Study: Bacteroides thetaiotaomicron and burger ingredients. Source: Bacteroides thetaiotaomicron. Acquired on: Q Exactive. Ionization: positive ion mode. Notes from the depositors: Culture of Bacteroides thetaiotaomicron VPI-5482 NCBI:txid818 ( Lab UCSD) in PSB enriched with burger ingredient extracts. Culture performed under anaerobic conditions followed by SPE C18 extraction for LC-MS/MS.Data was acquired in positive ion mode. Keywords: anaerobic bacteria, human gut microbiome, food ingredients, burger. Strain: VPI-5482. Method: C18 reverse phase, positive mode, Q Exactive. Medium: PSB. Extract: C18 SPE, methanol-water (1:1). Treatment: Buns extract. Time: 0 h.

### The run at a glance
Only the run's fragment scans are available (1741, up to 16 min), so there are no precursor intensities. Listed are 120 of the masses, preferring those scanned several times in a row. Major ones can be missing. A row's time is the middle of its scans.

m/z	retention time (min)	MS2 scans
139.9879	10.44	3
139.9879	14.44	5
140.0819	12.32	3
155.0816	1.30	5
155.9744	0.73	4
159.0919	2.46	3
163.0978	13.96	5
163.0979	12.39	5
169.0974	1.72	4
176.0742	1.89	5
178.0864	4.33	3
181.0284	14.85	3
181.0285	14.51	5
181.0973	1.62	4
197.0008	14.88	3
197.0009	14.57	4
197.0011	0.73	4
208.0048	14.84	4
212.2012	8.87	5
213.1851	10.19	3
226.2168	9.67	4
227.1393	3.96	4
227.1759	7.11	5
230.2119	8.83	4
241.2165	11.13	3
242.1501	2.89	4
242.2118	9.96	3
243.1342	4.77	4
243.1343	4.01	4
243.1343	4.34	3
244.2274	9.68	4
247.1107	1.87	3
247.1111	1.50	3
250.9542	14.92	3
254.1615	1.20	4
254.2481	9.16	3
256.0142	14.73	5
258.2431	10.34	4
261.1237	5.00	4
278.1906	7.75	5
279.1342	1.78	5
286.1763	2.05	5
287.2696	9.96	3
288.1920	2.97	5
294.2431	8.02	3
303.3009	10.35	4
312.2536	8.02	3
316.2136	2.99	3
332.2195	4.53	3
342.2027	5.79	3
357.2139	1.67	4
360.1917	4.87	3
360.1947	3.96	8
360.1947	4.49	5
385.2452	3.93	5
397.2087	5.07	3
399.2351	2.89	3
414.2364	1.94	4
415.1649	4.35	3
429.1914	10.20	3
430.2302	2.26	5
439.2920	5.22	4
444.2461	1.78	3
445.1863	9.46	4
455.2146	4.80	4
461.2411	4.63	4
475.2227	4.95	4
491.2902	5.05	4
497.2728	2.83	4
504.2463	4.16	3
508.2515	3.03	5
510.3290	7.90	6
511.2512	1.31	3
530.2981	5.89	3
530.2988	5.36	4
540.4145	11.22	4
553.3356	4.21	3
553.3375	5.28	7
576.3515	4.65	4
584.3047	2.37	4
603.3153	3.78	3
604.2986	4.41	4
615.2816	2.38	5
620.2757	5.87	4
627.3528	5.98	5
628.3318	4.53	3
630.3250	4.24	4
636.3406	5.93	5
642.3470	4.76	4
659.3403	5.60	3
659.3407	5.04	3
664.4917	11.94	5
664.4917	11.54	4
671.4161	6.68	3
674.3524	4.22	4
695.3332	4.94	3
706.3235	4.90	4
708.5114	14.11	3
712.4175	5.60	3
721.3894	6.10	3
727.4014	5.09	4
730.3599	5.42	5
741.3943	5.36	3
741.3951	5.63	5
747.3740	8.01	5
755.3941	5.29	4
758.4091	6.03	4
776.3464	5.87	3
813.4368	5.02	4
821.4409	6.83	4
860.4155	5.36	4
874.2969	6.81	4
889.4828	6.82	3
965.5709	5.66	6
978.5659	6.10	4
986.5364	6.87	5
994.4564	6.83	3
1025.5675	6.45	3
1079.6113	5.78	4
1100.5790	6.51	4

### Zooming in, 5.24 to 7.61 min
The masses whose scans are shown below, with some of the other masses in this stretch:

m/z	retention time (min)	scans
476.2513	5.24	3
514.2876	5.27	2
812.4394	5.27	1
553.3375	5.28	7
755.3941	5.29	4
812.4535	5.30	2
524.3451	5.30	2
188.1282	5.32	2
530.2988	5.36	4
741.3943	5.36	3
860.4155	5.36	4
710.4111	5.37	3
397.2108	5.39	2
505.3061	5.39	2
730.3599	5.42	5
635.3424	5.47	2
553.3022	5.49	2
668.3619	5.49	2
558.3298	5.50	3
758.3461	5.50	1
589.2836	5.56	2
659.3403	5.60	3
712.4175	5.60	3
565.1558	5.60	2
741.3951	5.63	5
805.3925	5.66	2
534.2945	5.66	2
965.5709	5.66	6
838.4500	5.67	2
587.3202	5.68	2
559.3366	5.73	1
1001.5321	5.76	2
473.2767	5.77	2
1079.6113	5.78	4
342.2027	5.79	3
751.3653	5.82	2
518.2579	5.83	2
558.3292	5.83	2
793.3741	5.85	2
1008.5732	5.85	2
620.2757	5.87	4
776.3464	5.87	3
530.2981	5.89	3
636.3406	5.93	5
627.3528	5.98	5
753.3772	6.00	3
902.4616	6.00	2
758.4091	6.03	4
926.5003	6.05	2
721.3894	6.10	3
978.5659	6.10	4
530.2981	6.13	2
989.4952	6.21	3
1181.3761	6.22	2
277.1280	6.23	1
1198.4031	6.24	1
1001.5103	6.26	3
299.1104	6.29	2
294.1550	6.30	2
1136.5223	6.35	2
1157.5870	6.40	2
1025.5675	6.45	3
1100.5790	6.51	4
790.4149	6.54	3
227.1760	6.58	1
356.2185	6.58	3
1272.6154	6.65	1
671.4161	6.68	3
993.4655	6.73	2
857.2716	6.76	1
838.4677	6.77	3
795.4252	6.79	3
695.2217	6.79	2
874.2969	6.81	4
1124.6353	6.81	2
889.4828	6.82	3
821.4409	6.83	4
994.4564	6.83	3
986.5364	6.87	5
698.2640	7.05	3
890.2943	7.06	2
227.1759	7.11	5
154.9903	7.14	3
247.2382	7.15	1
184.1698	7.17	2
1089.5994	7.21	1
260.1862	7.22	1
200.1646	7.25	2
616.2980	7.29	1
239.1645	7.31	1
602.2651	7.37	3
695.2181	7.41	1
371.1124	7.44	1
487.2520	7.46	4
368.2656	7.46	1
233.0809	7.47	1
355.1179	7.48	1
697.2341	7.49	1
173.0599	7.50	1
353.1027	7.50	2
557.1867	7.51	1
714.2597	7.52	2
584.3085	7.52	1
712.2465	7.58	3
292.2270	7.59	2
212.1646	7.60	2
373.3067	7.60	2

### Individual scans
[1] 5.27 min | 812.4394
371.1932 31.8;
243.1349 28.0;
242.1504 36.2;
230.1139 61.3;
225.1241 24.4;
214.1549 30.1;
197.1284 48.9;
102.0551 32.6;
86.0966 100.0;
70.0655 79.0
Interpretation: Fragments with one fitting formula: 102.0551 C4H8NO2+, 86.0966 C5H12N+, 70.0655 C4H8N+.

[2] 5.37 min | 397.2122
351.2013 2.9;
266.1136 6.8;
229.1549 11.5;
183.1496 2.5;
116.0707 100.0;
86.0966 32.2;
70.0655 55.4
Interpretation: Ranked ion formulas (unconfirmed): C23H29N2O4+ 0.85. If right, neutral C23H28N2O4, [M+H]+. If C23H29N2O4+: assigned product ions: 116.0707 C5H10NO2+, 70.0655 C4H8N+.

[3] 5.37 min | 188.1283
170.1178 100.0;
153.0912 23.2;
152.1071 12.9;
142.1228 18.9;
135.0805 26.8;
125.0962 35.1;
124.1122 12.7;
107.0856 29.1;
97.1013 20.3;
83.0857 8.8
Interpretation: Precursor loses H2O to 170.1178, H2O + NH3 to 153.0912, 2 H2O to 152.1071, CH2O2 to 142.1228. Tentatively 9-amino-9-oxononanoic acid, NC(=O)CCCCCCCC(=O)O (C9H17NO3, [M+H]+). Class: Fatty Acyls.
Chance of each structure for C9H17NO3 [M+H]+: 9-amino-9-oxononanoic acid, NC(=O)CCCCCCCC(=O)O, p=53%; 8-amino-7-oxononanoic acid, CC(N)C(=O)CCCCCC(=O)O, p=7%; 8-amino-2-methyl-8-oxooctanoic acid, CC(CCCCCC(N)=O)C(=O)O, p=5%; none of these, p=35%

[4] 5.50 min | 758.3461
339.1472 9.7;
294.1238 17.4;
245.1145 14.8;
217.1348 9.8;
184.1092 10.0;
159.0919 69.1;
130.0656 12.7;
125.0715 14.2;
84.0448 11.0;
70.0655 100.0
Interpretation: Likely formula C34H47N9O11 ([M+H]+, ion C34H48N9O11+).

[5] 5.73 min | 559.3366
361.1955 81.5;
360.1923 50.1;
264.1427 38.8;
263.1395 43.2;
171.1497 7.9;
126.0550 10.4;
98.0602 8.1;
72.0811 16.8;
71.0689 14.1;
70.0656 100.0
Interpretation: Fragments with one fitting formula: 171.1497 C9H19N2O+, 126.0550 C6H8NO2+, 98.0602 C5H8NO+, 72.0811 C4H10N+, 70.0656 C4H8N+.

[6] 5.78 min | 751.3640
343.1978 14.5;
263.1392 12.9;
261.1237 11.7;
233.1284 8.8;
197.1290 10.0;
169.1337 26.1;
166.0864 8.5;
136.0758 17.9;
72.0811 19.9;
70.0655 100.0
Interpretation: [M+H]+ of C38H50N6O10; a weak lead is CC(C)C(NC(=O)C1CCCN1C(=O)C(N)Cc1ccc(O)cc1)C(=O)NC(CCC(=O)O)C(=O)N1CCCC1C(=O)NC(Cc1ccccc1)C(=O)O or something close to it.

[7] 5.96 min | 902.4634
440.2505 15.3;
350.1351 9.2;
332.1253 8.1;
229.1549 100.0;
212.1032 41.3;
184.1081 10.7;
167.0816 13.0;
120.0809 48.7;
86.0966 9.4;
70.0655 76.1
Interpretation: [M+H]+ of C42H63N9O13; a weak lead is CCC(C)C(NC(=O)C1CCCN1C(=O)C(CC(N)=O)NC(=O)C1CCCN1C(=O)C(NC(=O)C(CC(=O)O)NC(=O)C(CO)NC(=O)C(N)Cc1ccccc1)C(C)CC)C(=O)O or something close to it.
Chance of each structure for C42H63N9O13 [M+H]+: CCC(C)C(NC(=O)C1CCCN1C(=O)C(CC(N)=O)NC(=O)C1CCCN1C(=O)C(NC(=O)C(CC(=O)O)NC(=O)C(CO)NC(=O)C(N)Cc1ccccc1)C(C)CC)C(=O)O, p=28%; CCC(C)C(NC(=O)C(CC(=O)O)NC(=O)C(CO)NC(=O)C(N)Cc1ccccc1)C(=O)N1CCCC1C(=O)NC(CC(N)=O)C(=O)N1CCCC1C(=O)NC(CC(C)C)C(=O)O (in silico), p=3%; none of these, p=69%

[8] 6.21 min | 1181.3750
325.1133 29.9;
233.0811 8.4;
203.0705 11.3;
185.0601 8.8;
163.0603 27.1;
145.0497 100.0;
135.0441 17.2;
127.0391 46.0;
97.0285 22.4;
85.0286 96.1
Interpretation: Fragments with one fitting formula: 163.0603 C6H11O5+, 145.0497 C6H9O4+, 127.0391 C6H7O3+, 97.0285 C5H5O2+, 85.0286 C4H5O2+.

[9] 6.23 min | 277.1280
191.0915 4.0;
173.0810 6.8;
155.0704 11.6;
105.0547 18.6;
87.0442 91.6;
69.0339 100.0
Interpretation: [M+H]+ of C12H20O7, probably 3R-[3R-(3R-Hydroxybutyryloxy)-butyryloxy)buteric acid, CC(O)CC(=O)OC(C)CC(=O)OC(C)CC(=O)O.
Chance of each structure for C12H20O7 [M+H]+: 3R-[3R-(3R-Hydroxybutyryloxy)-butyryloxy)buteric acid, CC(O)CC(=O)OC(C)CC(=O)OC(C)CC(=O)O, p=76%; none of these, p=24%

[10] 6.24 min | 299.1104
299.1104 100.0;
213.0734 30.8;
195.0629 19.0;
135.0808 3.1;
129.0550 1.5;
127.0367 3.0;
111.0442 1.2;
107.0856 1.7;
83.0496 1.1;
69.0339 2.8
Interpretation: Comes out with scan 9, and the two masses fit one molecule, C12H20O7, as [M+H]+ there and [M+Na]+ here. Assigned ions: 213.0734 C8H14NaO5+, 195.0629 C8H12NaO4+, 135.0808 C9H11O+, 127.0367 C4H8NaO3+, 107.0856 C8H11+, 69.0339 C4H5O+. [M+Na]+ of C12H20O7, probably 3R-[3R-(3R-Hydroxybutyryloxy)-butyryloxy)buteric acid, CC(O)CC(=O)OC(C)CC(=O)OC(C)CC(=O)O.
Chance of each structure for C12H20O7 [M+Na]+: 3R-[3R-(3R-Hydroxybutyryloxy)-butyryloxy)buteric acid, CC(O)CC(=O)OC(C)CC(=O)OC(C)CC(=O)O, p=71%; none of these, p=29%

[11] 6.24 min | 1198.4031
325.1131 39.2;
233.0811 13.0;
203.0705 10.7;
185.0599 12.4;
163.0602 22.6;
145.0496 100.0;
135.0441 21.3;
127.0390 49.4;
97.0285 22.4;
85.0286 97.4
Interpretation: Fragments with one fitting formula: 163.0602 C6H11O5+, 145.0496 C6H9O4+, 127.0390 C6H7O3+, 97.0285 C5H5O2+, 85.0286 C4H5O2+.

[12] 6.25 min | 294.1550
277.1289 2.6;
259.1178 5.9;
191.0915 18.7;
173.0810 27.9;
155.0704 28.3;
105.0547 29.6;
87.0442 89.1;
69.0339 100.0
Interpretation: Comes out with scan 9, and together they fit one molecule, C12H20O7, as [M+H]+ there and [M+NH4]+ here. [M+NH4]+ of C12H20O7, probably 3R-[3R-(3R-Hydroxybutyryloxy)-butyryloxy)buteric acid, CC(O)CC(=O)OC(C)CC(=O)OC(C)CC(=O)O.
Chance of each structure for C12H20O7 [M+NH4]+: 3R-[3R-(3R-Hydroxybutyryloxy)-butyryloxy)buteric acid, CC(O)CC(=O)OC(C)CC(=O)OC(C)CC(=O)O, p=71%; 2-[3-(4-hydroxybutanoyloxy)butanoyloxy]butanoic acid, CCC(OC(=O)CC(C)OC(=O)CCCO)C(=O)O, p=4%; none of these, p=25%

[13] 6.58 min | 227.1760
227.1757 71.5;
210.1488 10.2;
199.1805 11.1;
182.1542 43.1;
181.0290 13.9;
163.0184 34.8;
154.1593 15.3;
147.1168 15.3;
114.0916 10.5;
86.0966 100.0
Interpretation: Precursor loses NH3 to 210.1488, CO to 199.1805, CH3NO to 182.1542. [M+H]+ of C12H22N2O2; a weak lead is Cyclo(L-leucyl-leucyl), CC(C)CC1NC(=O)C(CC(C)C)NC1=O or something close to it.

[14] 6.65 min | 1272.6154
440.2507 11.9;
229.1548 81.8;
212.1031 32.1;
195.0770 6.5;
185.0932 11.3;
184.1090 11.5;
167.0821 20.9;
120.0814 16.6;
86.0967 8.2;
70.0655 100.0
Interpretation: Fragments with one fitting formula: 167.0821 C8H11N2O2+, 120.0814 C8H10N+, 86.0967 C5H12N+, 70.0655 C4H8N+.

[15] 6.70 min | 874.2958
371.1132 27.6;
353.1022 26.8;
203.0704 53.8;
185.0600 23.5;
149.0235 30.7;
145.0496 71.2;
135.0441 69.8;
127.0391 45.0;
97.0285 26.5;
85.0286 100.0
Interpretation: Fragment formulas: 203.0704 C12H11O3+, 149.0235 C8H5O3+, 145.0496 C6H9O4+, 135.0441 C8H7O2+, 127.0391 C6H7O3+, 85.0286 C4H5O2+. [M+NH4]+ of C38H48O22; a weak lead is OCC1OC(OCC2OC(Oc3cc4c(cc3C3OCC5C(c6ccc7c(c6)OCO7)OCC35)OCO4)C(OC3OC(CO)C(O)C(O)C3O)C(O)C2O)C(O)C(O)C1O or something close to it.
Chance of each structure for C38H48O22 [M+NH4]+: OCC1OC(OCC2OC(Oc3cc4c(cc3C3OCC5C(c6ccc7c(c6)OCO7)OCC35)OCO4)C(OC3OC(CO)C(O)C(O)C3O)C(O)C2O)C(O)C(O)C1O, p=24%; OCC1OC(OCC2OC(Oc3cc4c(cc3C3OCC5C(c6ccc7c(c6)OCO7)OCC35)OCO4)C(O)C(OC3OC(CO)C(O)C(O)C3O)C2O)C(O)C(O)C1O, p=12%; OCC1OC(OCC2OC(OCC3OC(Oc4cc5c(cc4C4OCC6C(c7ccc8c(c7)OCO8)OCC46)OCO5)C(O)C(O)C3O)C(O)C(O)C2O)C(O)C(O)C1O, p=11%; OCC1OC(OCC2OC(Oc3cc(C4OCC5C(c6ccc7c(c6)OCO7)OCC45)cc4c3OCO4)C(OC3OC(CO)C(O)C(O)C3O)C(O)C2O)C(O)C(O)C1O, p=5%; none of these, p=48%

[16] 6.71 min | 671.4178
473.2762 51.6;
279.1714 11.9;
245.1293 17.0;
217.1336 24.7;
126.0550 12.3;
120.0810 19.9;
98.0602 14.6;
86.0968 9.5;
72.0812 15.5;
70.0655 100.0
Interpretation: Fragments with one fitting formula: 126.0550 C6H8NO2+, 120.0810 C8H10N+, 98.0602 C5H8NO+, 72.0812 C4H10N+, 70.0655 C4H8N+.

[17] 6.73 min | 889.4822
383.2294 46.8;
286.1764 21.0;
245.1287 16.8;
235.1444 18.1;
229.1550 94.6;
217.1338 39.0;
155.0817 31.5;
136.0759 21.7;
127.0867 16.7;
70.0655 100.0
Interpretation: [M+H]+ of C46H64N8O10; a weak lead is CCC(C)C(NC(=O)C1CCCN1C(=O)CNC(=O)C1CCCN1C(=O)C(Cc1ccccc1)NC(=O)C1CCCN1C(=O)C(Cc1ccc(O)cc1)NC(=O)C(N)C(C)C)C(=O)O or something close to it. Class: Carboxylic acids and derivatives.
Chance of each structure for C46H64N8O10 [M+H]+: CCC(C)C(NC(=O)C1CCCN1C(=O)CNC(=O)C1CCCN1C(=O)C(Cc1ccccc1)NC(=O)C1CCCN1C(=O)C(Cc1ccc(O)cc1)NC(=O)C(N)C(C)C)C(=O)O, p=23%; CCC(C)C(NC(=O)C1CCCN1C(=O)CNC(=O)C1CCCN1C(=O)C(Cc1ccccc1)NC(=O)C1CCCN1C(=O)C(NC(=O)C(N)Cc1ccc(O)cc1)C(C)C)C(=O)O (in silico), p=3%; none of these, p=74%

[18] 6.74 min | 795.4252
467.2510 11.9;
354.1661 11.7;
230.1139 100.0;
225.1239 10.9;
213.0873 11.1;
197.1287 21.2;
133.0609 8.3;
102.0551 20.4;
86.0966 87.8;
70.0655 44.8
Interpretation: Likely formula C36H58N8O12 ([M+H]+, ion C36H59N8O12+).

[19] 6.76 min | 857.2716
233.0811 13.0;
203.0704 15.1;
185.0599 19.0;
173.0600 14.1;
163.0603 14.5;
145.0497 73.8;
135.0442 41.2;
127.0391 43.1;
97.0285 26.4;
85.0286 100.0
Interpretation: Appears at about the same time as scan 15, and together they fit one molecule, C38H48O22, as [M+NH4]+ there and [M+H]+ here. Fragment formulas: 145.0497 C6H9O4+, 127.0391 C6H7O3+, 85.0286 C4H5O2+. [M+H]+ of C38H48O22; a weak lead is OCC1OC(OCC2OC(Oc3cc4c(cc3C3OCC5C(c6ccc7c(c6)OCO7)OCC35)OCO4)C(OC3OC(CO)C(O)C(O)C3O)C(O)C2O)C(O)C(O)C1O or something close to it.
Chance of each structure for C38H48O22 [M+H]+: OCC1OC(OCC2OC(Oc3cc4c(cc3C3OCC5C(c6ccc7c(c6)OCO7)OCC35)OCO4)C(OC3OC(CO)C(O)C(O)C3O)C(O)C2O)C(O)C(O)C1O, p=28%; OCC1OC(OCC2OC(Oc3cc4c(cc3C3OCC5C(c6ccc7c(c6)OCO7)OCC35)OCO4)C(O)C(OC3OC(CO)C(O)C(O)C3O)C2O)C(O)C(O)C1O, p=12%; OCC1OC(OCC2OC(OCC3OC(Oc4cc5c(cc4C4OCC6C(c7ccc8c(c7)OCO8)OCC46)OCO5)C(O)C(O)C3O)C(O)C(O)C2O)C(O)C(O)C1O, p=7%; none of these, p=53%

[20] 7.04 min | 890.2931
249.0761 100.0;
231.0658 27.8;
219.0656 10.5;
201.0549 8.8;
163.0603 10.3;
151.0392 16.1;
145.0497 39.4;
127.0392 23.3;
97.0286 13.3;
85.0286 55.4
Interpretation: Fragments with one fitting formula: 163.0603 C6H11O5+, 145.0497 C6H9O4+, 127.0392 C6H7O3+, 97.0286 C5H5O2+, 85.0286 C4H5O2+.

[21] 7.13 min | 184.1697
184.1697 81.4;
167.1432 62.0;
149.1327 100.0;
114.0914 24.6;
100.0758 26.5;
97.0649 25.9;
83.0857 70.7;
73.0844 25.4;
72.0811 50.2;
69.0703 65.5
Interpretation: The ion is C11H22NO+.

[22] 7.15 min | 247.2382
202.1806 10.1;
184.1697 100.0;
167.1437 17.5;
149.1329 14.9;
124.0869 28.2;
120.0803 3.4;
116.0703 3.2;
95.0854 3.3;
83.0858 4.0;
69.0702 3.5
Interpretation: Precursor loses C2H7N to 202.1806. Ranked ion formulas (unconfirmed): C13H31N2O2+ 0.17.

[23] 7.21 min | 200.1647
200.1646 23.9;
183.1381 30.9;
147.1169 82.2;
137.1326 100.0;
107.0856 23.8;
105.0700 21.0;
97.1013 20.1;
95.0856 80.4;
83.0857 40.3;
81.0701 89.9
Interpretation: The ion is C11H22NO2+.

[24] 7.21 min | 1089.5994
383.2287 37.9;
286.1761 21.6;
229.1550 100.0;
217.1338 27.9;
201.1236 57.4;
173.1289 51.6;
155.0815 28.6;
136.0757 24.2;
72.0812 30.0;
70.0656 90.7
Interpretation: The ion is C55H81N10O13+.

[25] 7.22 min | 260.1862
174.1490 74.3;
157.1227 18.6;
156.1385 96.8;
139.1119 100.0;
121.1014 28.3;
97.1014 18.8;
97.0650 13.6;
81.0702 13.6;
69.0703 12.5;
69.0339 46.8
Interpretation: The ion is C13H26NO4+.

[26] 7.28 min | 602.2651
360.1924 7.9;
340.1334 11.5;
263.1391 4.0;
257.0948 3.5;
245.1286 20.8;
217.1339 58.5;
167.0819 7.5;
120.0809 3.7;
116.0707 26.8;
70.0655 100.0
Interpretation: Likely formula C29H39N5O7S ([M+H]+, ion C29H40N5O7S+).
Chance of each structure for C29H39N5O7S [M+H]+: CSCCC(NC(=O)C1CCC(=O)N1)C(=O)N1CCCC1C(=O)NC(Cc1ccccc1)C(=O)N1CCCC1C(=O)O (in silico), p=21%; none of these, p=79%

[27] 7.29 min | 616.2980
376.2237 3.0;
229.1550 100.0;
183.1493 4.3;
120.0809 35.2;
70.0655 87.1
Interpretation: Fragments: 229.1550 C11H21N2O3+, 120.0809 C8H10N+, 70.0655 C4H8N+. Likely formula C30H41N5O9 ([M+H]+, ion C30H42N5O9+).
Chance of each structure for C30H41N5O9 [M+H]+: CCC(C)C(NC(=O)C1CCCN1C(=O)C(Cc1ccccc1)NC(=O)C(CCC(=O)O)NC(=O)C1CCC(=O)N1)C(=O)O (in silico), p=12%; CC(C)CC(NC(=O)C1CCCN1C(=O)C(Cc1ccccc1)NC(=O)C(CCC(=O)O)NC(=O)C1CCC(=O)N1)C(=O)O (in silico), p=9%; none of these, p=79%

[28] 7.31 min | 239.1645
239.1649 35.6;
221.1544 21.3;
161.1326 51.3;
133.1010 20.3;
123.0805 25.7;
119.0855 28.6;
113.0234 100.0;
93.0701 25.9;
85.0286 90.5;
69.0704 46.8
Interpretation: Peaks explained: 161.1326 C12H17+, 113.0234 C5H5O3+, 85.0286 C4H5O2+. The ion is C14H23O3+.

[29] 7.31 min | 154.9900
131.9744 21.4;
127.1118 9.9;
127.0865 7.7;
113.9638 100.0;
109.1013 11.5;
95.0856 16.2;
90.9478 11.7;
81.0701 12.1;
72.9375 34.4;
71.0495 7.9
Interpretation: Reads as iron adduct ion (FeC4H7N2O+).

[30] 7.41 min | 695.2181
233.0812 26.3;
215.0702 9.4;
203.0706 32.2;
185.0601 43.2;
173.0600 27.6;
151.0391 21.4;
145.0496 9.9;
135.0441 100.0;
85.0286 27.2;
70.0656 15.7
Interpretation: C32H39O17+ fits the precursor's mass; [M+H]+ of C32H38O17. Structure not assigned.

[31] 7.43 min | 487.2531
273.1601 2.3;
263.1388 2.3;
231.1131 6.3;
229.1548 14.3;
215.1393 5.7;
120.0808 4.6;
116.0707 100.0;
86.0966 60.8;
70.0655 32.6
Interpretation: Tentative composition C25H35N4O6+.
Chance of each structure for C25H34N4O6 [M+H]+: CC(C)CC(NC(=O)C(Cc1ccccc1)NC(=O)C1CCC(=O)N1)C(=O)N1CCCC1C(=O)O (in silico), p=14%; none of these, p=86%

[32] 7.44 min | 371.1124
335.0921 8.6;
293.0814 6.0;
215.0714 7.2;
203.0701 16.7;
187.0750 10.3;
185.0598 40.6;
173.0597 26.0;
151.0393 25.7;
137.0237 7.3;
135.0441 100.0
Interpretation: [M+H]+ of C20H18O7; a weak lead is Oc1c(C2OCC3C(c4ccc5c(c4)OCO5)OCC23)ccc2c1OCO2 or something close to it.

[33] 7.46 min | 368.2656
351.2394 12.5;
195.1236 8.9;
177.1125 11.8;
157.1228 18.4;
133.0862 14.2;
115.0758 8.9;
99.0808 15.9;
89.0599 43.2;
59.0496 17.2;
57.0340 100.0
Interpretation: Likely formula C17H34O7 ([M+NH4]+, ion C17H38NO7+).
Chance of each structure for C17H34O7 [M+NH4]+: C=CCOCC(C)OCC(C)OCCOCCOCCOCCO (in silico), p=18%; none of these, p=82%

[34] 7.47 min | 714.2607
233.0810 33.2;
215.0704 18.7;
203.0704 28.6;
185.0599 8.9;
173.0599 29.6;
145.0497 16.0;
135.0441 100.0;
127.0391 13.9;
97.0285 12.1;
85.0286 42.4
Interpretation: Fragments: 233.0810 C13H13O4+, 173.0599 C11H9O2+, 135.0441 C8H7O2+, 85.0286 C4H5O2+. Likely formula C32H40O17 ([M+NH4]+, ion C32H44NO17+).
Chance of each structure for C32H40O17 [M+NH4]+: Sesamolinol 4'-O-b-glucosyl (1->6)-O-b-glucoside, COc1cc(OC2OCC3C(c4ccc5c(c4)OCO5)OCC23)ccc1OC1OC(COC2OC(CO)C(O)C(O)C2O)C(O)C(O)C1O, p=18%; none of these, p=82%

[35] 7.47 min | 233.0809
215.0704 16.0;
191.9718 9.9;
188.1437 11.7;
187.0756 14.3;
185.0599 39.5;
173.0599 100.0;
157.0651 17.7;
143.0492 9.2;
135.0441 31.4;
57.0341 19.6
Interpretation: Assigned ions: 215.0704 C13H11O3+, 185.0599 C12H9O2+, 173.0599 C11H9O2+, 157.0651 C11H9O+, 135.0441 C8H7O2+, 57.0341 C3H5O+. The ion is C13H13O4+.

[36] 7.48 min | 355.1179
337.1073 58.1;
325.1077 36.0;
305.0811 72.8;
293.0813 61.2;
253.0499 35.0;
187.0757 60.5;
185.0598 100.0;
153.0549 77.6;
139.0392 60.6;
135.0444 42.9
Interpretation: The ion is C20H19O6+.

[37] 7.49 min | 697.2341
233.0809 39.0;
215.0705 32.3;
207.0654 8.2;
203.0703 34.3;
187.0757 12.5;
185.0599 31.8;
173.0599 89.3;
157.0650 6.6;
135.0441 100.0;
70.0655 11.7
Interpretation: Comes out with scan 34, and together they fit one molecule, C32H40O17, as [M+NH4]+ there and [M+H]+ here. Without that clue: Fragments with one fitting formula: 70.0655 C4H8N+.

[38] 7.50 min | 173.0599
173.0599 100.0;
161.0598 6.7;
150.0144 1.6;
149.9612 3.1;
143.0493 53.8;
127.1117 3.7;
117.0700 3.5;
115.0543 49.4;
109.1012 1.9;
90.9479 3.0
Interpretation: The ion is C11H9O2+.

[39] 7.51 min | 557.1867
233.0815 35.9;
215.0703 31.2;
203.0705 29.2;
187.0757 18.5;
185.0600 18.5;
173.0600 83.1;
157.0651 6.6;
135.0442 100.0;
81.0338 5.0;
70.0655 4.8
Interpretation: Precursor loses C12H20O10 to 233.0815. Fragment formulas: 233.0815 C13H13O4+, 173.0600 C11H9O2+, 135.0442 C8H7O2+. Tentative composition C25H33O14+.

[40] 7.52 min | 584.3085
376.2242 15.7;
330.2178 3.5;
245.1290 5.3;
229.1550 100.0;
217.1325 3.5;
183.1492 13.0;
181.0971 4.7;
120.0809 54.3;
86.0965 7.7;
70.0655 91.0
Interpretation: Likely formula C30H41N5O7 ([M+H]+, ion C30H42N5O7+).
Chance of each structure for C30H41N5O7 [M+H]+: CCC(C)C(NC(=O)C1CCCN1C(=O)C(Cc1ccccc1)NC(=O)C1CCCN1C(=O)C1CCC(=O)N1)C(=O)O (in silico), p=11%; CC(C)CC(NC(=O)C1CCCN1C(=O)C(Cc1ccccc1)NC(=O)C1CCCN1C(=O)C1CCC(=O)N1)C(=O)O (in silico), p=3%; none of these, p=86%

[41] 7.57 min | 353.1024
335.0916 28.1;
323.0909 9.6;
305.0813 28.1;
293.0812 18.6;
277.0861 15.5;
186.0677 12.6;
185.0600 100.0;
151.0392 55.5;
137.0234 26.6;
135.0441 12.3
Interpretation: Appears at about the same time as scan 32, and together they fit one molecule, C20H18O7, as [M+H]+ there and [M+H-H2O]+ here. That would make the ion C20H17O6+.

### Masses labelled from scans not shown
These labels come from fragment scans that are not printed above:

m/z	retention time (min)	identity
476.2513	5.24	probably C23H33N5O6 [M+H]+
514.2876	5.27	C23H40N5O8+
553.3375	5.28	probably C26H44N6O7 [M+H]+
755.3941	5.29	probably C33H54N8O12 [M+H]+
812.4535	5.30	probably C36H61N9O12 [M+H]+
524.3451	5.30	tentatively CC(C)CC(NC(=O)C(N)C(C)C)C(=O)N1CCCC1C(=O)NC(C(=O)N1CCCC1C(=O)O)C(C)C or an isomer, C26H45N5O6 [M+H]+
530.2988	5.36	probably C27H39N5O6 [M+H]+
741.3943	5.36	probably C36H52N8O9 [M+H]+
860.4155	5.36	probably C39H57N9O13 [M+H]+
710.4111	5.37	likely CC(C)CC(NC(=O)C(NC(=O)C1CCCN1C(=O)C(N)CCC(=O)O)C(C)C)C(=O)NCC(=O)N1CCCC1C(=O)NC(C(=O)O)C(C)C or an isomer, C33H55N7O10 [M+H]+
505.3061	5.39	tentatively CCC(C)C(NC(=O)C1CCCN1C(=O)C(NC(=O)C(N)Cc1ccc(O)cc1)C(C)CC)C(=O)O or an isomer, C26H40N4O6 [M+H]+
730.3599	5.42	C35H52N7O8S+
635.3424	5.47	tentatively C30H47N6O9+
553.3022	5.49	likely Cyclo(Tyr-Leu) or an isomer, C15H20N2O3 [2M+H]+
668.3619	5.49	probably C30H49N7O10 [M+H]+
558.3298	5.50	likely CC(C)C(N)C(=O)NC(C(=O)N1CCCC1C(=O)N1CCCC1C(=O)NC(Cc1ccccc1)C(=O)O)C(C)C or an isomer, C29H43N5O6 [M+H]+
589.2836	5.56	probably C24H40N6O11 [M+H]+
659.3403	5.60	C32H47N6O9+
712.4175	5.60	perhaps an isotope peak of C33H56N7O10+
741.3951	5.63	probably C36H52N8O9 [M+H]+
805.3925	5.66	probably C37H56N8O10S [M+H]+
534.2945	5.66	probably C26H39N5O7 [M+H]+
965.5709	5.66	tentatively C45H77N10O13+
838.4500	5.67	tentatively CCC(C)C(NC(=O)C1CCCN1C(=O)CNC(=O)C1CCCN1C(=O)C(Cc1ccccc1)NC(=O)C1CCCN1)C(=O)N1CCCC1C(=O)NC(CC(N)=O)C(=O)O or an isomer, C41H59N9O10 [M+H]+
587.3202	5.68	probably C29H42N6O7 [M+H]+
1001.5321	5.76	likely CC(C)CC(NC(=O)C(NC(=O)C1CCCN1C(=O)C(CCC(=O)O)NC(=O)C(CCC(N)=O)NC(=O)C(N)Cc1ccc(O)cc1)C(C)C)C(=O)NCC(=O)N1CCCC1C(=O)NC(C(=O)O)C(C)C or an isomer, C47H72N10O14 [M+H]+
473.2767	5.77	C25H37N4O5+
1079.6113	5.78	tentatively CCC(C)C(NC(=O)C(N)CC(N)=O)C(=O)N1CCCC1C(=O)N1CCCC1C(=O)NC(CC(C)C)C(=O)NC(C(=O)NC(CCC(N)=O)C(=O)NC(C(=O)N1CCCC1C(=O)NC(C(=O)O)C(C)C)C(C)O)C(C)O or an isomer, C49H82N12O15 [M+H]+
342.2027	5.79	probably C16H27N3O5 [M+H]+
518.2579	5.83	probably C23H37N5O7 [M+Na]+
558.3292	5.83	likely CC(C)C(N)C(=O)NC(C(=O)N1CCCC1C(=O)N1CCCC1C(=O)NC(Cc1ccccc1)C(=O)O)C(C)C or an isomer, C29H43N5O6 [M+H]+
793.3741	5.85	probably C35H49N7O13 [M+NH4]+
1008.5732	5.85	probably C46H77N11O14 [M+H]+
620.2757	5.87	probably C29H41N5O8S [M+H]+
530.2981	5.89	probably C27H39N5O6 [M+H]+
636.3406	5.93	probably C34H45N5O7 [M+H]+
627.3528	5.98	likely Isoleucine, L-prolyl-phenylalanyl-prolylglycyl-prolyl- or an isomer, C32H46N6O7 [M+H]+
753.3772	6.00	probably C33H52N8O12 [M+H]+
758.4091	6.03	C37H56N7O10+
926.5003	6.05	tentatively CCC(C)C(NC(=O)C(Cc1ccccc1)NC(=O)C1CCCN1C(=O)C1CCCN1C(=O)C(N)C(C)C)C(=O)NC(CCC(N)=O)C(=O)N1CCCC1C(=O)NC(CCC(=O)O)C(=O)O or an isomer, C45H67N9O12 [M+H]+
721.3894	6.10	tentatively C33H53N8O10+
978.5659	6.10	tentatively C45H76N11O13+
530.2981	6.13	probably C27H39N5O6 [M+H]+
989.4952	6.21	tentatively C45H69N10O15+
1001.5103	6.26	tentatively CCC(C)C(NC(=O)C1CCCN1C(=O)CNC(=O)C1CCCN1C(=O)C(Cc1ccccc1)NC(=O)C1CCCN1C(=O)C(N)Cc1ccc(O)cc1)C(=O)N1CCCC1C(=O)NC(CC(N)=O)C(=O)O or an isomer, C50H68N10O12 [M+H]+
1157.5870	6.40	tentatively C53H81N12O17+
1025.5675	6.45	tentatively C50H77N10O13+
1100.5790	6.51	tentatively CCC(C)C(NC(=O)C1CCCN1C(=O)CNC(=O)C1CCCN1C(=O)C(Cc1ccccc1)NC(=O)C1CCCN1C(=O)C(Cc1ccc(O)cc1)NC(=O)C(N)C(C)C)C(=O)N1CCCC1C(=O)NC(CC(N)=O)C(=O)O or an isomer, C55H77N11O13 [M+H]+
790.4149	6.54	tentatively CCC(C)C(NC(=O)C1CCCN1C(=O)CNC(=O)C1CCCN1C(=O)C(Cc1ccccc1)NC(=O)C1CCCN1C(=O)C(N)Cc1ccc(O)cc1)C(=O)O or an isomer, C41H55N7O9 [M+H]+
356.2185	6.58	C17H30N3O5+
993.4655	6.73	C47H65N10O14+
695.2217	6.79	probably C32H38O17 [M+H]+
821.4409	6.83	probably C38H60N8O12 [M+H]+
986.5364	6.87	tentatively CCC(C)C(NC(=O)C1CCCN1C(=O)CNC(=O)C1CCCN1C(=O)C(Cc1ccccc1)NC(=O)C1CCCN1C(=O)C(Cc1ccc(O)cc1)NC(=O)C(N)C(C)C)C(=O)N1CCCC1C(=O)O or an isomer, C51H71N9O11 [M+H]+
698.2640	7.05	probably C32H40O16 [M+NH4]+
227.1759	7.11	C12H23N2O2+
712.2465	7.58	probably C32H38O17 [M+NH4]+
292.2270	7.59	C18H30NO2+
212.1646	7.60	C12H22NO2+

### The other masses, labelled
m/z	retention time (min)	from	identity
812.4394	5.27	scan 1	unassigned
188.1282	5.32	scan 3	tentatively 9-amino-9-oxononanoic acid, C9H17NO3 [M+H]+
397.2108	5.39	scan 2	unassigned
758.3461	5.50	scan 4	probably C34H47N9O11 [M+H]+
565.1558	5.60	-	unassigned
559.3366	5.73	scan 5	unassigned
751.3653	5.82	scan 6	tentatively CC(C)C(NC(=O)C1CCCN1C(=O)C(N)Cc1ccc(O)cc1)C(=O)NC(CCC(=O)O)C(=O)N1CCCC1C(=O)NC(Cc1ccccc1)C(=O)O or an isomer, C38H50N6O10 [M+H]+
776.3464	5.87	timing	probably [M+H]+ of the molecule that gives 793.3741 (C35H49N7O13)
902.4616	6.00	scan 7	tentatively CCC(C)C(NC(=O)C1CCCN1C(=O)C(CC(N)=O)NC(=O)C1CCCN1C(=O)C(NC(=O)C(CC(=O)O)NC(=O)C(CO)NC(=O)C(N)Cc1ccccc1)C(C)CC)C(=O)O or an isomer, C42H63N9O13 [M+H]+
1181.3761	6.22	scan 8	unassigned
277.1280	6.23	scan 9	likely 3R-[3R-(3R-Hydroxybutyryloxy)-butyryloxy)buteric acid, C12H20O7 [M+H]+
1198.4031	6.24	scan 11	unassigned
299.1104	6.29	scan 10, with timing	probably [M+Na]+ of the molecule that gives 277.1280 (C12H20O7)
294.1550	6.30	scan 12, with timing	probably [M+NH4]+ of the molecule that gives 277.1280 (C12H20O7)
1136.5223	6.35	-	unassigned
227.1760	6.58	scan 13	tentatively Cyclo(L-leucyl-leucyl) or an isomer, C12H22N2O2 [M+H]+
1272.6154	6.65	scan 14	unassigned
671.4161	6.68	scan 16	unassigned
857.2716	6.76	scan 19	tentatively OCC1OC(OCC2OC(Oc3cc4c(cc3C3OCC5C(c6ccc7c(c6)OCO7)OCC35)OCO4)C(OC3OC(CO)C(O)C(O)C3O)C(O)C2O)C(O)C(O)C1O or an isomer, C38H48O22 [M+H]+
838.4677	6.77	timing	probably [M+NH4]+ of the molecule that gives 821.4409 (C38H60N8O12)
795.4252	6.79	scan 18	probably C36H58N8O12 [M+H]+
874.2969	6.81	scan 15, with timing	probably [M+NH4]+ of the molecule that gives 857.2716 (C38H48O22)
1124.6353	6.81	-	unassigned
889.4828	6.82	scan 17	tentatively CCC(C)C(NC(=O)C1CCCN1C(=O)CNC(=O)C1CCCN1C(=O)C(Cc1ccccc1)NC(=O)C1CCCN1C(=O)C(Cc1ccc(O)cc1)NC(=O)C(N)C(C)C)C(=O)O or an isomer, C46H64N8O10 [M+H]+
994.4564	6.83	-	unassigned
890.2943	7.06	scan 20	unassigned
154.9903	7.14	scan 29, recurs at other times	probably an iron adduct ion (perhaps background, or a peak's tail)
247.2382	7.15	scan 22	unassigned
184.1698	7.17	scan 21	C11H22NO+
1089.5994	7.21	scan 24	C55H81N10O13+
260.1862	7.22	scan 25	C13H26NO4+
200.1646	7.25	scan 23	C11H22NO2+
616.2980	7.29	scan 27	probably C30H41N5O9 [M+H]+
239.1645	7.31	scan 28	C14H23O3+
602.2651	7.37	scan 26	probably C29H39N5O7S [M+H]+
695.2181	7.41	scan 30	probably C32H38O17 [M+H]+
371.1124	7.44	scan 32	tentatively Oc1c(C2OCC3C(c4ccc5c(c4)OCO5)OCC23)ccc2c1OCO2 or an isomer, C20H18O7 [M+H]+
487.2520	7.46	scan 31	tentatively C25H35N4O6+
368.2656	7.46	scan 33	probably C17H34O7 [M+NH4]+
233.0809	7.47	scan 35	C13H13O4+
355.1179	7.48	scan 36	C20H19O6+
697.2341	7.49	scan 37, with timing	probably [M+H]+ of the molecule that gives 714.2597 (C32H40O17)
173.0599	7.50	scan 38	C11H9O2+
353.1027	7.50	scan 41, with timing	probably [M+H-H2O]+ of the molecule that gives 371.1124 (C20H18O7)
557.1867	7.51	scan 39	tentatively C25H33O14+
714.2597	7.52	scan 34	probably C32H40O17 [M+NH4]+
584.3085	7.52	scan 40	probably C30H41N5O7 [M+H]+
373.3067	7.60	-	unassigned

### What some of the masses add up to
- At 5.85 min, 2 masses probably come from one molecule, C35H49N7O13: 793.3741 [M+NH4]+ and 776.3464 [M+H]+.
- At 6.23 min, 3 masses probably come from one molecule, likely 3R-[3R-(3R-Hydroxybutyryloxy)-butyryloxy)buteric acid (C12H20O7): 277.1280 [M+H]+, 299.1104 [M+Na]+ and 294.1550 [M+NH4]+.
- At 6.76 min, 2 masses probably come from one molecule, tentatively OCC1OC(OCC2OC(Oc3cc4c(cc3C3OCC5C(c6ccc7c(c6)OCO7)OCC35)OCO4)C(OC3OC(CO)C(O)C(O)C3O)C(O)C2O)C(O)C(O)C1O or an isomer (C38H48O22): 857.2716 [M+H]+ and 874.2969 [M+NH4]+.
- At 6.83 min, 2 masses probably come from one molecule, C38H60N8O12: 821.4409 [M+H]+ and 838.4677 [M+NH4]+.
- At 7.44 min, 2 masses probably come from one molecule, tentatively Oc1c(C2OCC3C(c4ccc5c(c4)OCO5)OCC23)ccc2c1OCO2 or an isomer (C20H18O7): 371.1124 [M+H]+ and 353.1027 [M+H-H2O]+.
- At 7.52 min, 2 masses probably come from one molecule, C32H40O17: 714.2597 [M+NH4]+ and 697.2341 [M+H]+.